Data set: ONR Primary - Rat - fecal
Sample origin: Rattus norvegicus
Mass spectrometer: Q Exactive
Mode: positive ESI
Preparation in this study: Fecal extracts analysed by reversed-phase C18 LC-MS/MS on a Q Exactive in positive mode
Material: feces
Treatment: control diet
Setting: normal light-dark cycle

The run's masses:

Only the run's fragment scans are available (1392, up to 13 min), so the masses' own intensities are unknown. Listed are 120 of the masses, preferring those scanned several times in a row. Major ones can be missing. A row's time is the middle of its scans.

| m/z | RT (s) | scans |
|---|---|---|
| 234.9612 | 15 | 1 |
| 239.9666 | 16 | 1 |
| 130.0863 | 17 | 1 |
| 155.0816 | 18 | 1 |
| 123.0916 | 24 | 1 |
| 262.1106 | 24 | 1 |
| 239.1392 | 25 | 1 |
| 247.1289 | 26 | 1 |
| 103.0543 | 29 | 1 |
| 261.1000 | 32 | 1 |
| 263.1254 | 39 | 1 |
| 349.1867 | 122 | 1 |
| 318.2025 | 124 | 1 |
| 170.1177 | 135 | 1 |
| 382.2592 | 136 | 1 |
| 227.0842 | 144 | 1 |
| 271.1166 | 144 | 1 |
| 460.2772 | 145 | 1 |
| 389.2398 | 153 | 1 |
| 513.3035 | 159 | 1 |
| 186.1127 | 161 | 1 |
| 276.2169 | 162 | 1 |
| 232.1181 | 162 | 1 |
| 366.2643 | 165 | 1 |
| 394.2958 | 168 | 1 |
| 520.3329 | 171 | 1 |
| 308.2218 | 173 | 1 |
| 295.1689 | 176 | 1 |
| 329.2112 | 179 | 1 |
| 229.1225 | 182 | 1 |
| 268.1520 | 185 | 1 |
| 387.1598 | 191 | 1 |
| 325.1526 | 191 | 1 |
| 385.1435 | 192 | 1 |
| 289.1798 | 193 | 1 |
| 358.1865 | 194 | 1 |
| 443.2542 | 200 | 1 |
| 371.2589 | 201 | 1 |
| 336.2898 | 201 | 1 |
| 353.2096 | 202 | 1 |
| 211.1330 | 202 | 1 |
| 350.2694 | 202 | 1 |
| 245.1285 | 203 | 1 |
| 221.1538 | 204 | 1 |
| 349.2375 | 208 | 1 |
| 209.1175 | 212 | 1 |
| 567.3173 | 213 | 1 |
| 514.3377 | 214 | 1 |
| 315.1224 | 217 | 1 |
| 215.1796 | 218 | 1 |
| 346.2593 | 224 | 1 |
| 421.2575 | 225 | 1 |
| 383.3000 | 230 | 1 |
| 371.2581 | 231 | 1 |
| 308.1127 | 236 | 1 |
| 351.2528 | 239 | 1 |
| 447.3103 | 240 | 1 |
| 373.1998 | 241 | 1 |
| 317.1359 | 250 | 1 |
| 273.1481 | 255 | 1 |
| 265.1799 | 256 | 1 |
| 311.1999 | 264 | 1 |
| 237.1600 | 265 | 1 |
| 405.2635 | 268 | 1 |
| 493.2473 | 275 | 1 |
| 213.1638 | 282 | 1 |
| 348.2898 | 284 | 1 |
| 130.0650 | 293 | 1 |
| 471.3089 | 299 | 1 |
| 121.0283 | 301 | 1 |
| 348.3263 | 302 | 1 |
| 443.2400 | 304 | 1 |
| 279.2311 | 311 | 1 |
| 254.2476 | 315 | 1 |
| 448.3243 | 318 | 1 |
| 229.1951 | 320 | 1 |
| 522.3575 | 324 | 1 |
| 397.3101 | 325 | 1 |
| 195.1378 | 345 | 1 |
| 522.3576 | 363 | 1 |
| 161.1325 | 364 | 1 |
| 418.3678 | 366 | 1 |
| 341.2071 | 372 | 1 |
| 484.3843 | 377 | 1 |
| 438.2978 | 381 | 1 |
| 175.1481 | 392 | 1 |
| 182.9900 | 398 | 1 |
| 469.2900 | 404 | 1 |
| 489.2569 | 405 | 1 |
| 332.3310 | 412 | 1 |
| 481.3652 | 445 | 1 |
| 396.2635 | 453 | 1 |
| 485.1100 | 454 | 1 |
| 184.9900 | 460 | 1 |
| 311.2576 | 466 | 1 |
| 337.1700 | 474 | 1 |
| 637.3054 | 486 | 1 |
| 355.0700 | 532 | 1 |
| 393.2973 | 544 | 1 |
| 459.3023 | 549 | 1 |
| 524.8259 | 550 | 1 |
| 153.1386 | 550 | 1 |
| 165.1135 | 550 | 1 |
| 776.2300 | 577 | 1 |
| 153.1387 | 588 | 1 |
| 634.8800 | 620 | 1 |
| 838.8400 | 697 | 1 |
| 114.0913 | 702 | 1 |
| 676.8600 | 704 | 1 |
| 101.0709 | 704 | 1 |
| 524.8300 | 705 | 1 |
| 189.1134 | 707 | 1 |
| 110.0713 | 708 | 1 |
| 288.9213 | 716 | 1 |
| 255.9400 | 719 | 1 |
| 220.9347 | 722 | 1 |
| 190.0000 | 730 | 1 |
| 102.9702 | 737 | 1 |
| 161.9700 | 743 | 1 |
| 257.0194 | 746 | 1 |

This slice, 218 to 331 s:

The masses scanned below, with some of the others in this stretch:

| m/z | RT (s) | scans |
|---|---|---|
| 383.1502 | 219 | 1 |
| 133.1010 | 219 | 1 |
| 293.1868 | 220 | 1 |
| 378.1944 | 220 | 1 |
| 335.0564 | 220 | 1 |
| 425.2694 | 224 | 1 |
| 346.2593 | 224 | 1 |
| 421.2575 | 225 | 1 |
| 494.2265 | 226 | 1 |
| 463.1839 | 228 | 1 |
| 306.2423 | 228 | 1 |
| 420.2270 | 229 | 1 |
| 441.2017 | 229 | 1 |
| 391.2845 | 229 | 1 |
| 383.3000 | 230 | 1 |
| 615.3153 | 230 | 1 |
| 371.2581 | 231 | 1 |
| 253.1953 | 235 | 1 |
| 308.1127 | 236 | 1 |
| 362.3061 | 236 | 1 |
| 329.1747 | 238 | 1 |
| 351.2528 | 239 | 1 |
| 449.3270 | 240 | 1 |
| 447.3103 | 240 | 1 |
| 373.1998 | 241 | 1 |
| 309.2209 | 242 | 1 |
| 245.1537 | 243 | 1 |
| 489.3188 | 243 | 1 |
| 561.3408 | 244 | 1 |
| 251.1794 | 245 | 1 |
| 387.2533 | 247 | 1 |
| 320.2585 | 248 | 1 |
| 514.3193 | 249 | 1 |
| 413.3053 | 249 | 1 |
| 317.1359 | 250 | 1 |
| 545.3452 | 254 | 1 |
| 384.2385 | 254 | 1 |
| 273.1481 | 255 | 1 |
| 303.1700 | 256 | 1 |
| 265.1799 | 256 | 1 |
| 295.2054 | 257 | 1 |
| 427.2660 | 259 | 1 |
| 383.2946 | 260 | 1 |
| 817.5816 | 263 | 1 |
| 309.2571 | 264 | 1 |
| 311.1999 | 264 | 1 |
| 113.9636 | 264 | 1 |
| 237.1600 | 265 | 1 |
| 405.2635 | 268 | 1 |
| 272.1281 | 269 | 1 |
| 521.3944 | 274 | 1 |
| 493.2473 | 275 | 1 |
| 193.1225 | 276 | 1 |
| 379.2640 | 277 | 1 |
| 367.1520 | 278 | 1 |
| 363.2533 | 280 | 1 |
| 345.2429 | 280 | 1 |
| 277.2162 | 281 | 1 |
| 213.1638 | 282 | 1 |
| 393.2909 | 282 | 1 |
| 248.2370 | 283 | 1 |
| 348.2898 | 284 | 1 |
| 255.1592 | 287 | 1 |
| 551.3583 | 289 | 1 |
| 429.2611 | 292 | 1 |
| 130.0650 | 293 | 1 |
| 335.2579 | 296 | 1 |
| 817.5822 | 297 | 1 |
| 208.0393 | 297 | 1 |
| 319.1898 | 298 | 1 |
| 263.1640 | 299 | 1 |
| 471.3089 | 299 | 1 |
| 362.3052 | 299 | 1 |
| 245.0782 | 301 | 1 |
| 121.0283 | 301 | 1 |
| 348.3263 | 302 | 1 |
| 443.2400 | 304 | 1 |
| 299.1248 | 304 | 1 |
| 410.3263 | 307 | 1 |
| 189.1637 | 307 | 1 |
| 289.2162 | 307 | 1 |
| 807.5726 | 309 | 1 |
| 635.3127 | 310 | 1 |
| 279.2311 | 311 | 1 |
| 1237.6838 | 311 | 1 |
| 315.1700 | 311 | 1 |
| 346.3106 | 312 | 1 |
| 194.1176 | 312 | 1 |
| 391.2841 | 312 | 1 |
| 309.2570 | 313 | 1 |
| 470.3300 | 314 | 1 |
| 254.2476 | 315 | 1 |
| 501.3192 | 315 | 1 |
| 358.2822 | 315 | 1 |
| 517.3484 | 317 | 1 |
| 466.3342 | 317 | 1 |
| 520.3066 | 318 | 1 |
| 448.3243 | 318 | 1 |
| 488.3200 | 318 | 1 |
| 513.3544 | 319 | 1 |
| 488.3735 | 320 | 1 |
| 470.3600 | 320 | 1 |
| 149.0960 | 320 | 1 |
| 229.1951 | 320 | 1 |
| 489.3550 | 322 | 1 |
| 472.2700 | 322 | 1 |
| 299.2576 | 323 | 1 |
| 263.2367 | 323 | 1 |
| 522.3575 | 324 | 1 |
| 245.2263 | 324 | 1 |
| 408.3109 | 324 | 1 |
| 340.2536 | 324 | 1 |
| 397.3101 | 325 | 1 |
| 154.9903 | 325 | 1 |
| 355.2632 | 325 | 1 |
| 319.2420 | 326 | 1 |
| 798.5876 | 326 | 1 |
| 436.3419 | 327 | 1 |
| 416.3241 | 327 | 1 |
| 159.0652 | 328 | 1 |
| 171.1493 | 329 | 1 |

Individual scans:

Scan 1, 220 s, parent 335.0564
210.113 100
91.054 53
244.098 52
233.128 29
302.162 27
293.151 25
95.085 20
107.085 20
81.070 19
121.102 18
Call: Small ions: 121.102 C9H13+, 107.085 C8H11+, 95.085 C7H11+, 91.054 C7H7+, 81.070 C6H9+. Often a marker: 91.054 (benzyl or tropylium); isomers are possible. No formula scored well. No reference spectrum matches.

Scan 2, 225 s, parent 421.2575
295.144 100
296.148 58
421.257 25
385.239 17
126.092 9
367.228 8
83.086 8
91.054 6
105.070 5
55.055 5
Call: Small ions: 126.092 C7H12NO+, 91.054 C7H7+, 83.086 C6H11+. No formula scored well. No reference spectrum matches.

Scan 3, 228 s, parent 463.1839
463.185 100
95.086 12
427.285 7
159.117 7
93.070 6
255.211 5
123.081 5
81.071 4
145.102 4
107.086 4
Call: Tentative composition C24H28N2NaO6+. Another ion of the same compound would help confirm this. Estimated probability 0.51.
Peak formulas, by exact mass: 81.071 C6H9+; 93.070 C7H9+; 95.086 C7H11+; 107.086 C8H11+; 123.081 C8H11O+; 145.102 C11H13+; 159.117 C12H15+; 463.185 C24H28N2NaO6+ precursor

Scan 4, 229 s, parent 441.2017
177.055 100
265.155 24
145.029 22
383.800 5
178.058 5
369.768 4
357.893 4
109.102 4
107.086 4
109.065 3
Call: [M+H]+ of C24H28N2O6: Diferuloyl putrescine, COc1cc(C=CC(=O)NCCCCNC(=O)C=Cc2ccc(O)c(OC)c2)ccc1O. Estimated probability 0.93. Likely class: Cinnamic acids and derivatives.
Possible structures for C24H28N2O6 [M+H]+ (probability): Diferuloyl putrescine, COc1cc(C=CC(=O)NCCCCNC(=O)C=Cc2ccc(O)c(OC)c2)ccc1O: 0.93; none of these: 0.07
Peak formulas, by exact mass: 145.029 C9H5O2+; 177.055 C10H9O3+ feruloyl acylium; 265.155 C14H21N2O3+ (*NCCCCNC(=O)C=Cc1ccc(O)c(OC)c1)

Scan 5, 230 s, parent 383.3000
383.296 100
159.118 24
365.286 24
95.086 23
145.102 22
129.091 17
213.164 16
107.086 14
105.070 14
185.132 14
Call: Small ions: 159.118 C12H15+, 145.102 C11H13+, 129.091 C7H13O2+, 107.086 C8H11+, 105.070 C8H9+, 95.086 C7H11+. No formula scored well. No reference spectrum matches.

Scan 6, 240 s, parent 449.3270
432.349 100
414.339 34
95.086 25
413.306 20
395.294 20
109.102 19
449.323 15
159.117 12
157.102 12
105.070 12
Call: Tentative composition C27H45O5+. Estimated probability 0.55. Likely class: Steroids and steroid derivatives.
Possible structures for C27H44O5 [M+H]+ (probability): 2-Deoxyecdysone, CC(C(O)CCC(C)(C)O)C1CCC2(O)C3=CC(=O)C4CC(O)CCC4(C)C3CCC12C: 0.15; none of these: 0.85
Peak formulas, by exact mass: 95.086 C7H11+; 105.070 C8H9+; 109.102 C8H13+; 157.102 C12H13+; 159.117 C12H15+; 395.294 C27H39O2+ (loss of 3 H2O); 413.306 C27H41O3+ (loss of 2 H2O); 449.323 C27H45O5+ precursor

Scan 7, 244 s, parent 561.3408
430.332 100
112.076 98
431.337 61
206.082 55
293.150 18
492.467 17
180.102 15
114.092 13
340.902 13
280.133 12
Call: Small ions: 114.092 C6H12NO+, 112.076 C6H10NO+. No formula scored well. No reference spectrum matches.

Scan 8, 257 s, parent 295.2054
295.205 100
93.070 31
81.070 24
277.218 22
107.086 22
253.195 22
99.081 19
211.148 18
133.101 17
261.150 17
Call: Tentative composition C21H27O+. Estimated probability 0.70.
Peak formulas, by exact mass: 81.070 C6H9+; 93.070 C7H9+; 99.081 C6H11O+; 107.086 C8H11+; 133.101 C10H13+; 211.148 C16H19+ (loss of C5H8O); 253.195 C19H25+ (loss of C2H2O); 295.205 C21H27O+ precursor

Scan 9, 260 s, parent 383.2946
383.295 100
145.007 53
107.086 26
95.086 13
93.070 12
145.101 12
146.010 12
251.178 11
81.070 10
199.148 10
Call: Ion C26H39O2+, likely [M+H]+ of C26H38O2; structure open. Estimated probability 0.70. Likely class: Steroids and steroid derivatives.
Possible structures (probability): Quingestrone, CC(=O)C1CCC2C3CC=C4C=C(OC5CCCC5)CCC4(C)C3CCC12C as [M+H]+: 0.32; Maxacalcitol, C=C1C(=CC=C2CCCC3(C)C2CCC3C(C)OCCC(C)(C)O)CC(O)CC1O as [M+H-2H2O]+: 0.06; none of these: 0.62
Peak formulas, by exact mass: 81.070 C6H9+; 93.070 C7H9+; 95.086 C7H11+; 107.086 C8H11+; 145.101 C11H13+; 199.148 C15H19+; 383.295 C26H39O2+ precursor

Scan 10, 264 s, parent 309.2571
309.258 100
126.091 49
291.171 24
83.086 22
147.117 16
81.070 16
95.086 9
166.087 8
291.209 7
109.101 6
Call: The ion is C23H33+. Possibly formed in the source.

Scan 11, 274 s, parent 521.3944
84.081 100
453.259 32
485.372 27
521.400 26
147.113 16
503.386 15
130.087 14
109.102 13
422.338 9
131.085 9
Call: Ion C30H53N2O5+, likely [M+H]+ of C30H52N2O5; structure open. Estimated probability 0.90. Likely class: Steroids and steroid derivatives.
Possible structures for C30H52N2O5 [M+H]+ (probability): Lys-CDCA, CC(CCC(=O)NC(CCCCN)C(=O)O)C1CCC2C3C(O)CC4CC(O)CCC4(C)C3CCC12C: 0.05; CC(CCC(=O)NCCCCC(N)C(=O)O)C1CCC2C3C(O)CC4CC(O)CCC4(C)C3CCC12C (in silico): 0.04; CC(CCC(=O)NCCCCC(N)C(=O)O)C1CCC2C3CCC4CC(O)CCC4(C)C3CC(O)C12C: 0.04; CC(CCC(=O)NCCCCC(N)C(=O)O)C1CCC2C3CC(O)C4CC(O)CCC4(C)C3CCC12C (in silico): 0.04; none of these: 0.83
Peak formulas, by exact mass: 84.081 C5H10N+; 109.102 C8H13+; 130.087 C6H12NO2+; 131.085 C10H11+; 147.113 C6H15N2O2+; 503.386 C30H51N2O4+ (loss of H2O); 521.400 C30H53N2O5+ precursor

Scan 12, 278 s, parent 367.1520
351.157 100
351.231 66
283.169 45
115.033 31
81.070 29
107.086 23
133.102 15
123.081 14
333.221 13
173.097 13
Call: Tentative composition C20H24NaO5+. Another ion of the same compound would help confirm this.

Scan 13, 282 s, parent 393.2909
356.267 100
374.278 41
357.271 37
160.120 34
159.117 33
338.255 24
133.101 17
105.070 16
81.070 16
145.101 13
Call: Small ions: 159.117 C12H15+, 145.101 C11H13+, 133.101 C10H13+, 105.070 C8H9+, 81.070 C6H9+. No formula scored well. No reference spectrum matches.

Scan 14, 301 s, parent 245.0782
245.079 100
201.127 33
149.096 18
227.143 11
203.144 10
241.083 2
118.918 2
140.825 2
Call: Tentative composition C12H14NaO4+. Another ion of the same compound would help confirm this.

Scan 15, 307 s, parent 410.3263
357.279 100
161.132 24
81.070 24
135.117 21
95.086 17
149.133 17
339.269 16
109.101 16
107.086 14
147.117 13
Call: Tentative: ChenoDeoxyCholic acid (C24H40O4, [M+NH4]+), CC(CCC(=O)O)C1CCC2C3C(O)CC4CC(O)CCC4(C)C3CCC12C, or a close isomer. Alternative with the same formula: Deoxycholic acid (CC(CCC(=O)O)C1CCC2C3CCC4CC(O)CCC4(C)C3CC(O)C12C). Belongs to Lipids and lipid-like molecules > Steroids and steroid derivatives.
Peak formulas, by exact mass: 81.070 C6H9+; 95.086 C7H11+; 107.086 C8H11+; 109.101 C8H13+; 135.117 C10H15+; 147.117 C11H15+; 149.133 C11H17+; 161.132 C12H17+; 339.269 C24H35O+; 357.279 C24H37O2+ (loss of 2 H2O + NH3)

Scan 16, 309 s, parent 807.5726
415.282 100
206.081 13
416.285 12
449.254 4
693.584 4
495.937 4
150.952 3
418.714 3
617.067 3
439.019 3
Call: Appears at about the same time as scan 15, and together they fit one molecule, C24H40O4, as [M+NH4]+ there and [2M+Na]+ here. The ion is then C48H80NaO8+.
Peak formulas, by exact mass: 415.282 C24H40NaO4+; 449.254 C25H37O7+

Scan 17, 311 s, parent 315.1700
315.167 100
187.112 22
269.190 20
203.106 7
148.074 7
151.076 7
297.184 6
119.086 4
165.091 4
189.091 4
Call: Small ions: 119.086 C9H11+. No formula scored well. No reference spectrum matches.

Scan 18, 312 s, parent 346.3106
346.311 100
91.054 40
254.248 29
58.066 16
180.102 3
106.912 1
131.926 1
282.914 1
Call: [M]+ of C23H40NO; a weak lead is CC(=O)CCCCCCCCCCCC[N+](C)(C)Cc1ccccc1 or something close to it. Estimated probability 0.62. Likely class: Benzene and substituted derivatives.
Peak formulas, by exact mass: 58.066 C3H8N+; 91.054 C7H7+; 254.248 C16H32NO+ (loss of C7H8); 346.311 C23H40NO+ precursor

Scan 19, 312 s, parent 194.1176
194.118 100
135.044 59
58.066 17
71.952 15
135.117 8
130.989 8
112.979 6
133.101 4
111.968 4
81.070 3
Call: Ion C11H16NO2+, likely [M]+ of C11H16NO2; structure open. Estimated probability 0.79.
Possible structures for C11H16NO2 [M]+ (probability): (4-carboxyphenyl)methyl-trimethylazanium, C[N+](C)(C)Cc1ccc(C(=O)O)cc1: 0.48; (3-carboxyphenyl)methyl-trimethylazanium, C[N+](C)(C)Cc1cccc(C(=O)O)c1: 0.03; none of these: 0.49
Peak formulas, by exact mass: 58.066 C3H8N+; 81.070 C6H9+; 133.101 C10H13+ (loss of CH3NO2); 135.044 C8H7O2+ (loss of C3H9N); 135.117 C10H15+ (loss of CHNO2); 194.118 C11H16NO2+ precursor

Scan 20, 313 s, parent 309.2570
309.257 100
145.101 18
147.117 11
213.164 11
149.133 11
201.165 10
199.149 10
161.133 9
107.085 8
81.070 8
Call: Tentative composition C23H33+. Estimated probability 0.58.
Peak formulas, by exact mass: 81.070 C6H9+; 107.085 C8H11+; 145.101 C11H13+; 147.117 C11H15+; 149.133 C11H17+; 161.133 C12H17+; 199.149 C15H19+; 201.165 C15H21+; 213.164 C16H21+ (loss of C7H12); 309.257 C23H33+ precursor

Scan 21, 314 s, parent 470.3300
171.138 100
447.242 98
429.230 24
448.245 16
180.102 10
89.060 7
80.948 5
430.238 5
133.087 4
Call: Small ions: 171.138 C10H19O2+, 89.060 C4H9O2+. No formula scored well. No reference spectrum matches.

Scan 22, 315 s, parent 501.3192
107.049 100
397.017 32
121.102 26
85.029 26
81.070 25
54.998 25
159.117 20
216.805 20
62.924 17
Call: Small ions: 159.117 C12H15+, 121.102 C9H13+, 107.049 C7H7O+, 85.029 C4H5O2+, 81.070 C6H9+. No formula scored well. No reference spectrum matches.

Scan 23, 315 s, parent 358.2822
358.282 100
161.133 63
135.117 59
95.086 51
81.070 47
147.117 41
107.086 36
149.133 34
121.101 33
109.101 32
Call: Small ions: 161.133 C12H17+, 149.133 C11H17+, 147.117 C11H15+, 135.117 C10H15+, 121.101 C9H13+, 109.101 C8H13+, 107.086 C8H11+, 95.086 C7H11+, 81.070 C6H9+. No formula scored well. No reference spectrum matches.

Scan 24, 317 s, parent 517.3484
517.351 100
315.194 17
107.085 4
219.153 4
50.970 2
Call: Tentative composition C26H49N2O8+. A better scan would help confirm this.

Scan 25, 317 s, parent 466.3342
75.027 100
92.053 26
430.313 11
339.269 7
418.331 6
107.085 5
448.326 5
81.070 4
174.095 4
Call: [M+H]+ of C27H47NO3S; a weak lead is CSCCNC(=O)CCC(C)C1CCC2C3CCC4CC(O)CCC4(C)C3CC(O)C12C or something close to it. Estimated probability 0.52. Likely class: Steroids and steroid derivatives.
Possible structures for C27H47NO3S [M+H]+ (probability): CSCCNC(=O)CCC(C)C1CCC2C3CCC4CC(O)CCC4(C)C3CC(O)C12C: 0.25; CSCCNC(=O)CCC(C)C1CCC2C3C(O)CC4CC(O)CCC4(C)C3CCC12C: 0.19; none of these: 0.56
Peak formulas, by exact mass: 75.027 C3H7S+; 81.070 C6H9+; 92.053 C3H10NS+; 107.085 C8H11+; 174.095 C8H16NOS+; 339.269 C24H35O+; 418.331 C26H44NO3+ (loss of CH4S); 430.313 C27H44NOS+ (loss of 2 H2O); 448.326 C27H46NO2S+ (loss of H2O)

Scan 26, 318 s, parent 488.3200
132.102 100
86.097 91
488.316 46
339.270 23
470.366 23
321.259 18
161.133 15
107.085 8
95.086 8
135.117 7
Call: Small ions: 161.133 C12H17+, 135.117 C10H15+, 132.102 C6H14NO2+, 107.085 C8H11+, 95.086 C7H11+, 86.097 C5H12N+. Often a marker: 86.097 (leucine or isoleucine immonium); isomers are possible. Ranked ion formulas (unconfirmed): C25H46NO8+, score 0.09. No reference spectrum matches.

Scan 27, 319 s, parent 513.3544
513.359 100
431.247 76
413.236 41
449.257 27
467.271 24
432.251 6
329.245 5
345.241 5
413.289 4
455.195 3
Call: Tentative composition C30H50NaO5+. A better scan would help confirm this. Some main peaks are unassigned, so the spectrum may be mixed.

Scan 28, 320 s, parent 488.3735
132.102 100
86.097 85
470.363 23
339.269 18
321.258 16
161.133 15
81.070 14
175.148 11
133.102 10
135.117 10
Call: [M+H-H2O]+ of C30H51NO5; a weak lead is leucinodeoxycholic acid, CC(C)CC(NC(=O)CCC(C)C1CCC2C3CCC4CC(O)CCC4(C)C3CC(O)C12C)C(=O)O or something close to it. Estimated probability 0.51. Likely class: Steroids and steroid derivatives.
Peak formulas, by exact mass: 81.070 C6H9+; 86.097 C5H12N+; 132.102 C6H14NO2+; 133.102 C10H13+; 135.117 C10H15+; 161.133 C12H17+; 175.148 C13H19+; 339.269 C24H35O+; 470.363 C30H48NO3+ (loss of H2O)

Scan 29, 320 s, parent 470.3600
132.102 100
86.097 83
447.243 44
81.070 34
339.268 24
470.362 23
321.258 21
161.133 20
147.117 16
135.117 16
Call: [M+H-2H2O]+ of C30H51NO5; a weak lead is leucinodeoxycholic acid, CC(C)CC(NC(=O)CCC(C)C1CCC2C3CCC4CC(O)CCC4(C)C3CC(O)C12C)C(=O)O or something close to it. Estimated probability 0.70. Likely class: Steroids and steroid derivatives.
Peak formulas, by exact mass: 81.070 C6H9+; 86.097 C5H12N+; 132.102 C6H14NO2+; 135.117 C10H15+; 147.117 C11H15+; 161.133 C12H17+; 321.258 C24H33+; 339.268 C24H35O+; 470.362 C30H48NO3+ precursor

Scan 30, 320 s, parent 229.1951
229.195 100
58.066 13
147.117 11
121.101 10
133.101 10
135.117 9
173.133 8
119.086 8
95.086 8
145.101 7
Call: Tentative composition C17H25+. Estimated probability 0.82.
Possible structures (probability): CC12CCCC(O)(C1)C1CC3(CCCC3)C1C(O)C2 as [M+H-2H2O]+: 0.06; Acetylcedrene, CC(=O)C1=C(C)C2CC3(C1)C(C)CCC3C2(C)C as [M+H-H2O]+: 0.05; none of these: 0.89
Peak formulas, by exact mass: 95.086 C7H11+; 119.086 C9H11+; 121.101 C9H13+; 133.101 C10H13+ (loss of C7H12); 135.117 C10H15+ (loss of C7H10); 145.101 C11H13+ (loss of C6H12); 147.117 C11H15+ (loss of C6H10); 173.133 C13H17+ (loss of C4H8); 229.195 C17H25+ precursor

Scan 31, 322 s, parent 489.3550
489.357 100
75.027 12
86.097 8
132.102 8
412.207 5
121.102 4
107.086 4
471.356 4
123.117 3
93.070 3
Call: Small ions: 132.102 C6H14NO2+, 123.117 C9H15+, 121.102 C9H13+, 107.086 C8H11+, 93.070 C7H9+, 86.097 C5H12N+. Often a marker: 86.097 (leucine or isoleucine immonium); isomers are possible. No formula scored well. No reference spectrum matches.

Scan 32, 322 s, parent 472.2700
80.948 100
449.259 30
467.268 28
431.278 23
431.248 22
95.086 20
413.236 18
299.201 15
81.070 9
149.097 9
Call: Small ions: 149.097 C10H13O+, 95.086 C7H11+, 81.070 C6H9+. No formula scored well. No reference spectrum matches.

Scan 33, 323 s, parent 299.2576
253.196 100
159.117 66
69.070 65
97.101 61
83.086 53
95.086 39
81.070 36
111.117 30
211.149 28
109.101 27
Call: Tentative composition C18H35O3+. Estimated probability 0.89.
Possible structures for C18H34O3 [M+H]+ (probability): FA 18:1+1O, CCCCCCCCC1OC1CCCCCCCC(=O)O: 0.07; none of these: 0.93
Peak formulas, by exact mass: 69.070 C5H9+; 81.070 C6H9+; 83.086 C6H11+; 95.086 C7H11+; 97.101 C7H13+; 109.101 C8H13+; 111.117 C8H15+; 159.117 C12H15+

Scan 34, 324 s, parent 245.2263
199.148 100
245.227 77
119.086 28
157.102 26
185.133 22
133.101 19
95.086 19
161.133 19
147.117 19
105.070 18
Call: The ion is C18H29+. Estimated probability 1.00.
Peak formulas, by exact mass: 95.086 C7H11+; 105.070 C8H9+; 119.086 C9H11+; 133.101 C10H13+; 147.117 C11H15+ (loss of C7H14); 161.133 C12H17+ (loss of C6H12); 245.227 C18H29+ precursor

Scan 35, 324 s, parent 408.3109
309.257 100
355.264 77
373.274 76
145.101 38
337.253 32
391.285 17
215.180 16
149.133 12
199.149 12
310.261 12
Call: [M+NH4]+ of C24H38O4. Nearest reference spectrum 12-Ketolithocholic acid, CC(CCC(=O)O)C1CCC2C3CCC4CC(O)CCC4(C)C3CC(=O)C12C; the fit is partial, so an isomer is as likely. Belongs to Lipids and lipid-like molecules > Steroids and steroid derivatives.
Peak formulas, by exact mass: 145.101 C11H13+; 149.133 C11H17+; 199.149 C15H19+; 215.180 C16H23+; 309.257 C23H33+; 337.253 C24H33O+; 355.264 C24H35O2+ (loss of 2 H2O + NH3); 373.274 C24H37O3+ (loss of H2O + NH3); 391.285 C24H39O4+ (loss of NH3)

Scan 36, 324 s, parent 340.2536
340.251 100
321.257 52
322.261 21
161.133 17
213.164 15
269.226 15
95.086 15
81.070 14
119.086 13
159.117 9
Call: Small ions: 161.133 C12H17+, 119.086 C9H11+, 95.086 C7H11+, 81.070 C6H9+. No formula scored well. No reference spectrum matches.

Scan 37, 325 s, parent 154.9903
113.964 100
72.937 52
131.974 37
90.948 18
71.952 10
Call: Reads as inorganic or metal-containing ion. Estimated probability 0.80.

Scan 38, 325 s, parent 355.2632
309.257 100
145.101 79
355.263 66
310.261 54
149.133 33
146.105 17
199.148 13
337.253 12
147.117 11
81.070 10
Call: Comes out with scan 35, and together they fit one molecule, C24H38O4, as [M+NH4]+ there and [M+H-2H2O]+ here. [M+H-2H2O]+ of C24H38O4; best candidate, uncertain: 12-Ketolithocholic acid, CC(CCC(=O)O)C1CCC2C3CCC4CC(O)CCC4(C)C3CC(=O)C12C. Estimated probability 0.59. Likely class: Steroids and steroid derivatives.
Possible structures for C24H38O4 [M+H-2H2O]+ (probability): 12-Ketolithocholic acid, CC(CCC(=O)O)C1CCC2C3CCC4CC(O)CCC4(C)C3CC(=O)C12C: 0.59; none of these: 0.41
Peak formulas, by exact mass: 81.070 C6H9+; 145.101 C11H13+; 147.117 C11H15+; 149.133 C11H17+; 199.148 C15H19+; 309.257 C23H33+ (loss of CH2O2); 337.253 C24H33O+ (loss of H2O); 355.263 C24H35O2+ precursor

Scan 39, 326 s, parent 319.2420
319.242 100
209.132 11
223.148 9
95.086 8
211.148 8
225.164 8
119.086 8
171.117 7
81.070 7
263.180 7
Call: Tentative composition C24H31+. Estimated probability 0.72.
Peak formulas, by exact mass: 81.070 C6H9+; 95.086 C7H11+; 119.086 C9H11+; 171.117 C13H15+; 209.132 C16H17+; 211.148 C16H19+; 223.148 C17H19+ (loss of C7H12); 225.164 C17H21+ (loss of C7H10); 263.180 C20H23+ (loss of C4H8); 319.242 C24H31+ precursor

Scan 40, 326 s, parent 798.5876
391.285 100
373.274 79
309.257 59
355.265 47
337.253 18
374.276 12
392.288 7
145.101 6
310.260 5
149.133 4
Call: Appears at about the same time as scan 35, and together they fit one molecule, C24H38O4, as [M+NH4]+ there and [2M+NH4]+ here. [2M+NH4]+ of C24H38O4; a weak lead is 12-Ketolithocholic acid, CC(CCC(=O)O)C1CCC2C3CCC4CC(O)CCC4(C)C3CC(=O)C12C or something close to it. Estimated probability 0.70. Likely class: Steroids and steroid derivatives. Another ion of the same compound would help confirm this.
Peak formulas, by exact mass: 145.101 C11H13+; 309.257 C23H33+; 337.253 C24H33O+; 355.265 C24H35O2+; 373.274 C24H37O3+; 391.285 C24H39O4+

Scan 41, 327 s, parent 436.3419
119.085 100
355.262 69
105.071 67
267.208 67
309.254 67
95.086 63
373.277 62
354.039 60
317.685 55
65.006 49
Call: The ion is C26H46NO4+.

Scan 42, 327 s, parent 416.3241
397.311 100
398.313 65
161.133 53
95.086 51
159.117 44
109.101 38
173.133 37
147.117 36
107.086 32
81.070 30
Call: The ion is C27H43O3+. Estimated probability 0.98. Likely class: Steroids and steroid derivatives. The selected precursor is its M+1 isotope peak.

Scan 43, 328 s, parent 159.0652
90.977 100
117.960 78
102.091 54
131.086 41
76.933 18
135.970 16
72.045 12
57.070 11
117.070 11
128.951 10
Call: Reads as inorganic or metal-containing ion. A better scan would help confirm this. Estimated probability 0.78.

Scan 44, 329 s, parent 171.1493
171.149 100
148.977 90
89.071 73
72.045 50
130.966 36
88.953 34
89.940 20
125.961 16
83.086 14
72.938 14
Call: Tentative composition C9H19N2O+.

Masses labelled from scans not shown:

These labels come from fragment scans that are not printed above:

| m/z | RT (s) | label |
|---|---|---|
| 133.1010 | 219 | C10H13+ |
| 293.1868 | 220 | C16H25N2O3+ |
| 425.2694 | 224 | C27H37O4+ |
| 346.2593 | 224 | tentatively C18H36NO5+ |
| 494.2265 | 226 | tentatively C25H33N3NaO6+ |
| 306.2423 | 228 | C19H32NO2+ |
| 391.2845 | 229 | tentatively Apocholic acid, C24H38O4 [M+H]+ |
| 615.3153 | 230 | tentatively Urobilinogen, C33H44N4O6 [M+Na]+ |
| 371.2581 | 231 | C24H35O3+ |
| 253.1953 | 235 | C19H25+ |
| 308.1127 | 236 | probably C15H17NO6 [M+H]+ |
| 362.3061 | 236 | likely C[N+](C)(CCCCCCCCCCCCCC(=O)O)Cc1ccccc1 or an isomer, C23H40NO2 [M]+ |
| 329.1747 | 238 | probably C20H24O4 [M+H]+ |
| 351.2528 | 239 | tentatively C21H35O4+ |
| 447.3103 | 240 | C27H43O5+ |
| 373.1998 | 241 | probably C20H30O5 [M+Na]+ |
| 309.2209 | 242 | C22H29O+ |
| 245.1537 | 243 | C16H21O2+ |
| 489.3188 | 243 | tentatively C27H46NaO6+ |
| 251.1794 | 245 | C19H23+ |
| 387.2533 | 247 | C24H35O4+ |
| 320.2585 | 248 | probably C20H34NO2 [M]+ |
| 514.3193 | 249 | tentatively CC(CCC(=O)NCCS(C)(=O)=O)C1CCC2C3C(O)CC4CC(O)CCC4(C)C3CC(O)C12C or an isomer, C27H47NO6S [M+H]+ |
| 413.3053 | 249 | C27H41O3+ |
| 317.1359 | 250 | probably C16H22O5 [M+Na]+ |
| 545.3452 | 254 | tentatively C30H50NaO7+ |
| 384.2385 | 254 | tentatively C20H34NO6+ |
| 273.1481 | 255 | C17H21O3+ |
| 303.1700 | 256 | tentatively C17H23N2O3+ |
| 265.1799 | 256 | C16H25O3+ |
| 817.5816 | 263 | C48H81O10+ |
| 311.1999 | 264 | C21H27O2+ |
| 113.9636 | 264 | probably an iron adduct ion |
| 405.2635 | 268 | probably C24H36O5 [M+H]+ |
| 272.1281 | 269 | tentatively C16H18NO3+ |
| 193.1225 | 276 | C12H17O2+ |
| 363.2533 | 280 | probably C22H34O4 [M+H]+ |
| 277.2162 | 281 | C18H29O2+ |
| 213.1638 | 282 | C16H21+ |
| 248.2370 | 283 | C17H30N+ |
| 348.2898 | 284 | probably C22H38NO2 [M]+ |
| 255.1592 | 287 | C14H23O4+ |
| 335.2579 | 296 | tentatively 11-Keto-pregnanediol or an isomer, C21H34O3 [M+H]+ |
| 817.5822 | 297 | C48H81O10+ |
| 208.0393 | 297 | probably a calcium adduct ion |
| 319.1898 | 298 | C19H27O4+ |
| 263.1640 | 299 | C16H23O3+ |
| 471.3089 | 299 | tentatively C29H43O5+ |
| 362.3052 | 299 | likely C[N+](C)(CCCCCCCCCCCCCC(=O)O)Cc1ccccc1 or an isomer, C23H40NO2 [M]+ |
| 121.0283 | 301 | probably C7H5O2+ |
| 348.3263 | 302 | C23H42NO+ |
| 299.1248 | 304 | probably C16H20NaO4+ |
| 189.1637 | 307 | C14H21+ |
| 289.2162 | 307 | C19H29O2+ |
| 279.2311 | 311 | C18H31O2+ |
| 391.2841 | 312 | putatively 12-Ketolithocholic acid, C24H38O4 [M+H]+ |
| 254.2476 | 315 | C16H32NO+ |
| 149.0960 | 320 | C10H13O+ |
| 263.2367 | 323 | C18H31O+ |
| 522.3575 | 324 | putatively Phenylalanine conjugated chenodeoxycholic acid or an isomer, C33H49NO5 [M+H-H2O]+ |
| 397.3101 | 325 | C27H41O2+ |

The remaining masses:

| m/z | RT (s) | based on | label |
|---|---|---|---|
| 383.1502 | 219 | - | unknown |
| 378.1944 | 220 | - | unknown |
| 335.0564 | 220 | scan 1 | unknown |
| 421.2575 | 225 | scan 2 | unknown |
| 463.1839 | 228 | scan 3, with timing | probably [M+Na]+ of the molecule that gives 441.2017 (Diferuloyl putrescine) |
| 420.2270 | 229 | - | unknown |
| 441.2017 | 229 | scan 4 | Diferuloyl putrescine, C24H28N2O6 [M+H]+ |
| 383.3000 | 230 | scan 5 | unknown |
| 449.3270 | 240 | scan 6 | tentatively C27H45O5+ |
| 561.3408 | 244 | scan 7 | unknown |
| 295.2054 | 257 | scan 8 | tentatively C21H27O+ |
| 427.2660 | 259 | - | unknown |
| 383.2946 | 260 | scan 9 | probably C26H38O2 [M+H]+ |
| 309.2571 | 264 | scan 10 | probably C23H33+ |
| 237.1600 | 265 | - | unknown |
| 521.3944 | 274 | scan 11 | probably C30H52N2O5 [M+H]+ |
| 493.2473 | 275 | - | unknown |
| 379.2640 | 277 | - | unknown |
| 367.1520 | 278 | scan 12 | tentatively C20H24NaO5+ |
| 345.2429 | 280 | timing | probably [M+H-H2O]+ of the molecule that gives 363.2533 (C22H34O4) |
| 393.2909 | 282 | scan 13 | unknown |
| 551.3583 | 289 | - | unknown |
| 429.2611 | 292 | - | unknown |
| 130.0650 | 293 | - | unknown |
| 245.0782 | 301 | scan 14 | tentatively C12H14NaO4+ |
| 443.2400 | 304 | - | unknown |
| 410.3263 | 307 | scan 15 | tentatively ChenoDeoxyCholic acid or an isomer, C24H40O4 [M+NH4]+ |
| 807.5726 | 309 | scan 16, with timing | probably [2M+Na]+ of the molecule that gives 410.3263 (tentatively ChenoDeoxyCholic acid or an isomer) |
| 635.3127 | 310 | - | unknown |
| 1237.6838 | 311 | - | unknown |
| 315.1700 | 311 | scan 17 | unknown |
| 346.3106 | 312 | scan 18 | tentatively CC(=O)CCCCCCCCCCCC[N+](C)(C)Cc1ccccc1 or an isomer, C23H40NO [M]+, usually a lab contaminant |
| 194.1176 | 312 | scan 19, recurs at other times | probably C11H16NO2 [M]+ (perhaps background, or a peak's tail) |
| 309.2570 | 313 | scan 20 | tentatively C23H33+ |
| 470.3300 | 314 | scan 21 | unknown |
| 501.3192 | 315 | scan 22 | unknown |
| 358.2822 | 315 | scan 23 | unknown |
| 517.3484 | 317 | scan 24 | tentatively C26H49N2O8+ |
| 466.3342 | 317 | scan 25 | tentatively CSCCNC(=O)CCC(C)C1CCC2C3CCC4CC(O)CCC4(C)C3CC(O)C12C or an isomer, C27H47NO3S [M+H]+ |
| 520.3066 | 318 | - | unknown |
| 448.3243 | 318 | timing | probably [M+H-H2O]+ of the molecule that gives 466.3342 (C27H47NO3S) |
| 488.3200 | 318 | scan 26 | unknown |
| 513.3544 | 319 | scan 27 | tentatively C30H50NaO5+ (the spectrum may be mixed) |
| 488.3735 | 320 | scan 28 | tentatively leucinodeoxycholic acid or an isomer, C30H51NO5 [M+H-H2O]+ |
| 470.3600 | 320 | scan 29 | tentatively leucinodeoxycholic acid or an isomer, C30H51NO5 [M+H-2H2O]+ |
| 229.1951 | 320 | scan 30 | tentatively C17H25+ |
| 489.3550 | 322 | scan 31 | unknown |
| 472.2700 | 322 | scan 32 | unknown |
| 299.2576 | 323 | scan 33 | tentatively C18H35O3+ |
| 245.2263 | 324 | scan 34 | C18H29+ |
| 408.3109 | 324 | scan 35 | tentatively 12-Ketolithocholic acid or an isomer, C24H38O4 [M+NH4]+ |
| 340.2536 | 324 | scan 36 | unknown |
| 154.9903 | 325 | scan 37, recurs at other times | probably an inorganic or metal-containing ion (perhaps background, or a peak's tail) |
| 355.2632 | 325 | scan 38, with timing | probably [M+H-2H2O]+ of the molecule that gives 408.3109 (tentatively 12-Ketolithocholic acid or an isomer) |
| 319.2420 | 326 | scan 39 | tentatively C24H31+ |
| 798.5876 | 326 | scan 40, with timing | probably [2M+NH4]+ of the molecule that gives 408.3109 (tentatively 12-Ketolithocholic acid or an isomer) |
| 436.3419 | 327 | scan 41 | probably C26H46NO4+ |
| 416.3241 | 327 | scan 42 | perhaps an isotope peak of C27H43O3+ |
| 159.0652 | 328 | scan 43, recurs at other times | probably an inorganic or metal-containing ion (perhaps background, or a peak's tail) |
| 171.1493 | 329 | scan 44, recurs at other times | tentatively C9H19N2O+ (perhaps background, or a peak's tail) |

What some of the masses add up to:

- At 229 s, 2 masses probably come from one molecule, Diferuloyl putrescine (C24H28N2O6): 441.2017 [M+H]+ and 463.1839 [M+Na]+.
- At 280 s, 2 masses probably come from one molecule, C22H34O4: 363.2533 [M+H]+ and 345.2429 [M+H-H2O]+.
- At 307 s, 2 masses probably come from one molecule, tentatively ChenoDeoxyCholic acid or an isomer (C24H40O4): 410.3263 [M+NH4]+ and 807.5726 [2M+Na]+.
- At 317 s, 2 masses probably come from one molecule, tentatively CSCCNC(=O)CCC(C)C1CCC2C3CCC4CC(O)CCC4(C)C3CC(O)C12C or an isomer (C27H47NO3S): 466.3342 [M+H]+ and 448.3243 [M+H-H2O]+.
- At 324 s, 3 masses probably come from one molecule, tentatively 12-Ketolithocholic acid or an isomer (C24H38O4): 408.3109 [M+NH4]+, 355.2632 [M+H-2H2O]+ and 798.5876 [2M+NH4]+.